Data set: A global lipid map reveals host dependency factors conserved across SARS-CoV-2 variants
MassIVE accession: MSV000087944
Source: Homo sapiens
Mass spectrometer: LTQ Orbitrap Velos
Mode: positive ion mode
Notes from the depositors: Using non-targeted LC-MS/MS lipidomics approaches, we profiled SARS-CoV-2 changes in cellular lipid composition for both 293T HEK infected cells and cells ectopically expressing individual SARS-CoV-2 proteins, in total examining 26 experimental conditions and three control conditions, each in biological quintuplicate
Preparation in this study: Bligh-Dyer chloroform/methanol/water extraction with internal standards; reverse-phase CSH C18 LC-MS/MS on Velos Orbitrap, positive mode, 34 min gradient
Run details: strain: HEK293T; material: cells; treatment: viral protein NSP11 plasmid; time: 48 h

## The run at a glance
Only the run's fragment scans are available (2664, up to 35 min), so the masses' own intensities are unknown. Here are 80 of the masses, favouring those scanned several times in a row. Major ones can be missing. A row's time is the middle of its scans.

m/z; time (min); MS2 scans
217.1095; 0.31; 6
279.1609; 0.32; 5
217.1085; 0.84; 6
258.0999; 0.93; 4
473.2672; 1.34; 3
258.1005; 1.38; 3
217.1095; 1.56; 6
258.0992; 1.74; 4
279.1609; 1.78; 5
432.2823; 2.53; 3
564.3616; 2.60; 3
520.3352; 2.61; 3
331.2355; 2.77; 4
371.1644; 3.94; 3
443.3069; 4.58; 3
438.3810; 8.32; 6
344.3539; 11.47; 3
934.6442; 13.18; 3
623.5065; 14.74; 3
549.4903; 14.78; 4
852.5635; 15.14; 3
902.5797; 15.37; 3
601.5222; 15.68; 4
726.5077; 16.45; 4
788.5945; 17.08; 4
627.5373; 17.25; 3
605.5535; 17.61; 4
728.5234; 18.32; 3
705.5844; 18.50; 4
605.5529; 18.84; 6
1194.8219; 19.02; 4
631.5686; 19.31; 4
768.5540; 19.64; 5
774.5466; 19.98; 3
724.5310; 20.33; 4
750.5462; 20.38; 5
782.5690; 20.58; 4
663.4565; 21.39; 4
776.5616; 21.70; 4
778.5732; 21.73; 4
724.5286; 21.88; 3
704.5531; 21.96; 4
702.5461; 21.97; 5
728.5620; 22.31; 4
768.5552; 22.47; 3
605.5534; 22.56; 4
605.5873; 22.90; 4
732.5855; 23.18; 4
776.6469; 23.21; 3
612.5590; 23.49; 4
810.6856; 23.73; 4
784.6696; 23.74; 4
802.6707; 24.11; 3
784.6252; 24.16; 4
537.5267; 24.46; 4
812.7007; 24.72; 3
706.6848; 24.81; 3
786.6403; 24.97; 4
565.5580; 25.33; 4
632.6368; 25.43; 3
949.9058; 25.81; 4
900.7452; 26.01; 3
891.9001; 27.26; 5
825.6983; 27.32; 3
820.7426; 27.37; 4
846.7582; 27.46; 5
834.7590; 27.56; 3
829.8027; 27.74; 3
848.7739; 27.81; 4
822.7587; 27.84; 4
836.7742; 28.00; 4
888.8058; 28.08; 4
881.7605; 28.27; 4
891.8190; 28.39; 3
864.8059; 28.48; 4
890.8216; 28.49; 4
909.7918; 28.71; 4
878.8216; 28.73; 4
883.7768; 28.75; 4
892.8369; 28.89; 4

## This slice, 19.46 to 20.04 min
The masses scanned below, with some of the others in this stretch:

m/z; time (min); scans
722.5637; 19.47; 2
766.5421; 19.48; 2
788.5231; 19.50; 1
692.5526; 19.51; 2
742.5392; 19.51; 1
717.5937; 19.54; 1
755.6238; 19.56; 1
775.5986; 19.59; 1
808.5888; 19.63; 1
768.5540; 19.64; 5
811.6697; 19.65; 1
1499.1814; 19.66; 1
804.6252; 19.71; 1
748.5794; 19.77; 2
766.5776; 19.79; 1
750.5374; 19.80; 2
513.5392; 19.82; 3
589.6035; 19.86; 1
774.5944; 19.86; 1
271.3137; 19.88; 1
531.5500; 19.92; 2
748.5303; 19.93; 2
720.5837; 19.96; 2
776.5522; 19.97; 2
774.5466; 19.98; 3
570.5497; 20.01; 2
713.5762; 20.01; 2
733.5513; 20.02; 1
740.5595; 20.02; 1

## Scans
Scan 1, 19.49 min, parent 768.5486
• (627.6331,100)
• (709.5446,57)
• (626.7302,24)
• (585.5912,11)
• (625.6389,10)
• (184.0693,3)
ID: Ion formula probably C43H77NO8P+. What was isolated is the M+2 isotope of that ion.

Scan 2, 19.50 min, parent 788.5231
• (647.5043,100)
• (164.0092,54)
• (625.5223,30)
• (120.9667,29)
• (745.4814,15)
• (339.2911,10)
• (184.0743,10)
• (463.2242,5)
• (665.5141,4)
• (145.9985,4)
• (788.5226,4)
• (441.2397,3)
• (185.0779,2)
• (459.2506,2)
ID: Ion formula probably C43H76NNaO8P+. Confidence 0.84.
Annotated peaks:
164.0092 C2H8NNaO4P+
339.2911 C21H39O3+
463.2242 C23H37NaO6P+
625.5223 C41H69O4+
745.4814 C41H71NaO8P+ (loss of C2H5N)
788.5226 precursor

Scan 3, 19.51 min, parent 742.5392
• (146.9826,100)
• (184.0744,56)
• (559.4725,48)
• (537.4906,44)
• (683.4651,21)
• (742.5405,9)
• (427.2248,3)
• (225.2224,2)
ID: Likely the lipid PC 31:0 (C39H78NO8P, [M+Na]+). Confidence 0.82.
Annotated peaks:
146.9826 C2H5NaO4P+
537.4906 C34H65O4+
559.4725 C34H64NaO4+
683.4651 C36H69NaO8P+ (loss of C3H9N)
742.5405 precursor

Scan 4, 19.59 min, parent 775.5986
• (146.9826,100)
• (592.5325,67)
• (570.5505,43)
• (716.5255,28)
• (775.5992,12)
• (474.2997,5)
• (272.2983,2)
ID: The ion is C42H84N2O8P+. This scan alone may not settle the call. Confidence 0.90.
Annotated peaks:
474.2997 C24H45NO6P+
570.5505 C38H70N2O+•
592.5325 C37H70NO4+
716.5255 C39H75NO8P+ (loss of C3H9N)
775.5992 precursor

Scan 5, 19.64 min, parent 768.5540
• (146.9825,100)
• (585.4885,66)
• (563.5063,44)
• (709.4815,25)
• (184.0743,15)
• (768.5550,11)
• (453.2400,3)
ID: Ion C41H80NNaO8P+, likely [M+Na]+ of C41H80NO8P; structure open. Confidence 0.74. Class: Glycerophospholipids.
Annotated peaks:
146.9825 C2H5NaO4P+
563.5063 C36H67O4+
585.4885 C36H66NaO4+
709.4815 C38H71NaO8P+ (loss of C3H9N)
768.5550 precursor

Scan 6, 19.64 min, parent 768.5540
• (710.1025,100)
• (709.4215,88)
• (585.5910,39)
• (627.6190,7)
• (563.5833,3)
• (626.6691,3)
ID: Ion formula probably C41H80NNaO8P+. This scan alone may not settle the call. Some main peaks are unassigned, so the spectrum may be mixed.

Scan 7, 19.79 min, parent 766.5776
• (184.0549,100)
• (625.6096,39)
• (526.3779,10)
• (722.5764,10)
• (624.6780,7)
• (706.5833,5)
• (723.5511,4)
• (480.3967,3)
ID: Ion formula probably C44H81NO7P+. This scan alone may not settle the call. Some main peaks are unassigned, so the spectrum may be mixed.

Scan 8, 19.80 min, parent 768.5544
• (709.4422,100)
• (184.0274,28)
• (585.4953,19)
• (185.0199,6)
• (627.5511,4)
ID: Ion formula probably C41H80NNaO8P+. This scan alone may not settle the call. Some main peaks are unassigned, so the spectrum may be mixed.

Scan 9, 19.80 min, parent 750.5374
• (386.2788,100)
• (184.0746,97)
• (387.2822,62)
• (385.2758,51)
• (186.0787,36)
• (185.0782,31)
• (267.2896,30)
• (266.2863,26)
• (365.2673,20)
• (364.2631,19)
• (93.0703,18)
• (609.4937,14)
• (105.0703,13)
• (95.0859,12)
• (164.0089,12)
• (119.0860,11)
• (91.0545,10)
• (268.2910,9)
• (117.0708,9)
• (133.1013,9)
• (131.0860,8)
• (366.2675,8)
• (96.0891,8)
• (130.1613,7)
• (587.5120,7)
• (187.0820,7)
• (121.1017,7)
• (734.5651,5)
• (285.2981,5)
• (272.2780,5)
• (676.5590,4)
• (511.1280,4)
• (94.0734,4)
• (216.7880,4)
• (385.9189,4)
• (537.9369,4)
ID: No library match. No formula scored well. Low-mass fragments fit 133.1013 C10H13+, 131.0860 C10H11+, 121.1017 C9H13+, 119.0860 C9H11+, 117.0708 C9H9+, 105.0703 C8H9+, 95.0859 C7H11+, 93.0703 C7H9+, 91.0545 C7H7+.

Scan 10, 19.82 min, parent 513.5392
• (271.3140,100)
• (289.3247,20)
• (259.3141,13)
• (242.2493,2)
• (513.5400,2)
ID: Reads as inorganic or metal-containing ion. This scan alone may not settle the call. Confidence 0.78.

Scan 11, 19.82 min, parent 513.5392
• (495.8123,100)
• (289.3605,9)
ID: Reads as inorganic or metal-containing ion. This scan alone may not settle the call. Confidence 0.78.

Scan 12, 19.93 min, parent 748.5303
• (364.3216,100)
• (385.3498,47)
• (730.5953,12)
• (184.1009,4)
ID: Ion formula probably C43H75NO7P+.

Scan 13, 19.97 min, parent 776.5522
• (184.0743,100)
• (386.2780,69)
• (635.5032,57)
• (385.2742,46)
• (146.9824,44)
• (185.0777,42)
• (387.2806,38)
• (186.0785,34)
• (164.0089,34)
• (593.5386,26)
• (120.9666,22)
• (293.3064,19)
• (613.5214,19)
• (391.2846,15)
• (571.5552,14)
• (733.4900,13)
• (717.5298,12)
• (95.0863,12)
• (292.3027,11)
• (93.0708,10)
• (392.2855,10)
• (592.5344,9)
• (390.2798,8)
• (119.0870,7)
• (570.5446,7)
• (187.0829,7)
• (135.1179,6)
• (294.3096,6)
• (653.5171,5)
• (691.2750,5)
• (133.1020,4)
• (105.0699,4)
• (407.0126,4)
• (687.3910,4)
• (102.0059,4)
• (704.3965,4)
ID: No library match. No formula scored well. Low-mass fragments fit 135.1179 C10H15+, 95.0863 C7H11+, 93.0708 C7H9+.

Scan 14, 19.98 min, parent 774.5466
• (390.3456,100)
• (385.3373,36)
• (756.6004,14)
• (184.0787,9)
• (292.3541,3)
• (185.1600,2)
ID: Ion formula probably C45H77NO7P+. This scan alone may not settle the call.

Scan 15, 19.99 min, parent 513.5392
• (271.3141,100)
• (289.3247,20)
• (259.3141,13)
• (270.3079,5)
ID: Reads as inorganic or metal-containing ion. This scan alone may not settle the call. Confidence 0.78.

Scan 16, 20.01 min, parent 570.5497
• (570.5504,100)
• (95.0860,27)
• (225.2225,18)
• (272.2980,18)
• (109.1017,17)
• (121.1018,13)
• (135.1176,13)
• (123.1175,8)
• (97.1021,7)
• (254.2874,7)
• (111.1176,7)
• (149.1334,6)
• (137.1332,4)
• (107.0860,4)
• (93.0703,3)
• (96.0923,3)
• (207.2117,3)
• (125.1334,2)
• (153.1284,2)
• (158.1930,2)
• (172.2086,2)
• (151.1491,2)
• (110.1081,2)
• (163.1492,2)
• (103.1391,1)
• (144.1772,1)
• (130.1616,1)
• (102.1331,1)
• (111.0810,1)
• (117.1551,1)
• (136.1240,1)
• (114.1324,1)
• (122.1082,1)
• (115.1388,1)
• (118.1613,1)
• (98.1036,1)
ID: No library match. No formula scored well. Low-mass fragments fit 163.1492 C12H19+, 153.1284 C10H17O+, 151.1491 C11H19+, 149.1334 C11H17+, 137.1332 C10H17+, 135.1176 C10H15+, 125.1334 C9H17+, 123.1175 C9H15+, 121.1018 C9H13+, 111.1176 C8H15+, 109.1017 C8H13+, 107.0860 C8H11+, 97.1021 C7H13+, 95.0860 C7H11+, 93.0703 C7H9+.

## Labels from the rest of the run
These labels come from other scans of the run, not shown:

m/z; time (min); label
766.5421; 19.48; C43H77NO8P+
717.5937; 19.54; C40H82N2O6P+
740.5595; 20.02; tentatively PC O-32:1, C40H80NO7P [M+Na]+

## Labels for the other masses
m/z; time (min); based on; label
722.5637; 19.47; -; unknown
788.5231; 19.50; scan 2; tentatively C43H76NNaO8P+
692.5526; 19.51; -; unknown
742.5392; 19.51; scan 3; likely PC 31:0, C39H78NO8P [M+Na]+
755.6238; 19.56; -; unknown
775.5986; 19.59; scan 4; probably C42H84N2O8P+
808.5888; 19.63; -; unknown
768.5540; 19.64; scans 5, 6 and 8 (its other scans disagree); probably C41H80NO8P [M+Na]+
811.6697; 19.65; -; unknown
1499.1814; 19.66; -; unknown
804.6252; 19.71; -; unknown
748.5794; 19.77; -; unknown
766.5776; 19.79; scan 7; tentatively C44H81NO7P+ (the spectrum may be mixed)
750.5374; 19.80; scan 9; unknown
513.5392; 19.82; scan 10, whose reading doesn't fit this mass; unknown
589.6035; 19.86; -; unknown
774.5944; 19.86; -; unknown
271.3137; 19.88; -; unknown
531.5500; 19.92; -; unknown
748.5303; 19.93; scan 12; tentatively C43H75NO7P+
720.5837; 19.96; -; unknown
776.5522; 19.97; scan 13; unknown
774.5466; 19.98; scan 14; tentatively C45H77NO7P+
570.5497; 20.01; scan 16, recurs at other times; unknown (perhaps background, or a peak's tail)
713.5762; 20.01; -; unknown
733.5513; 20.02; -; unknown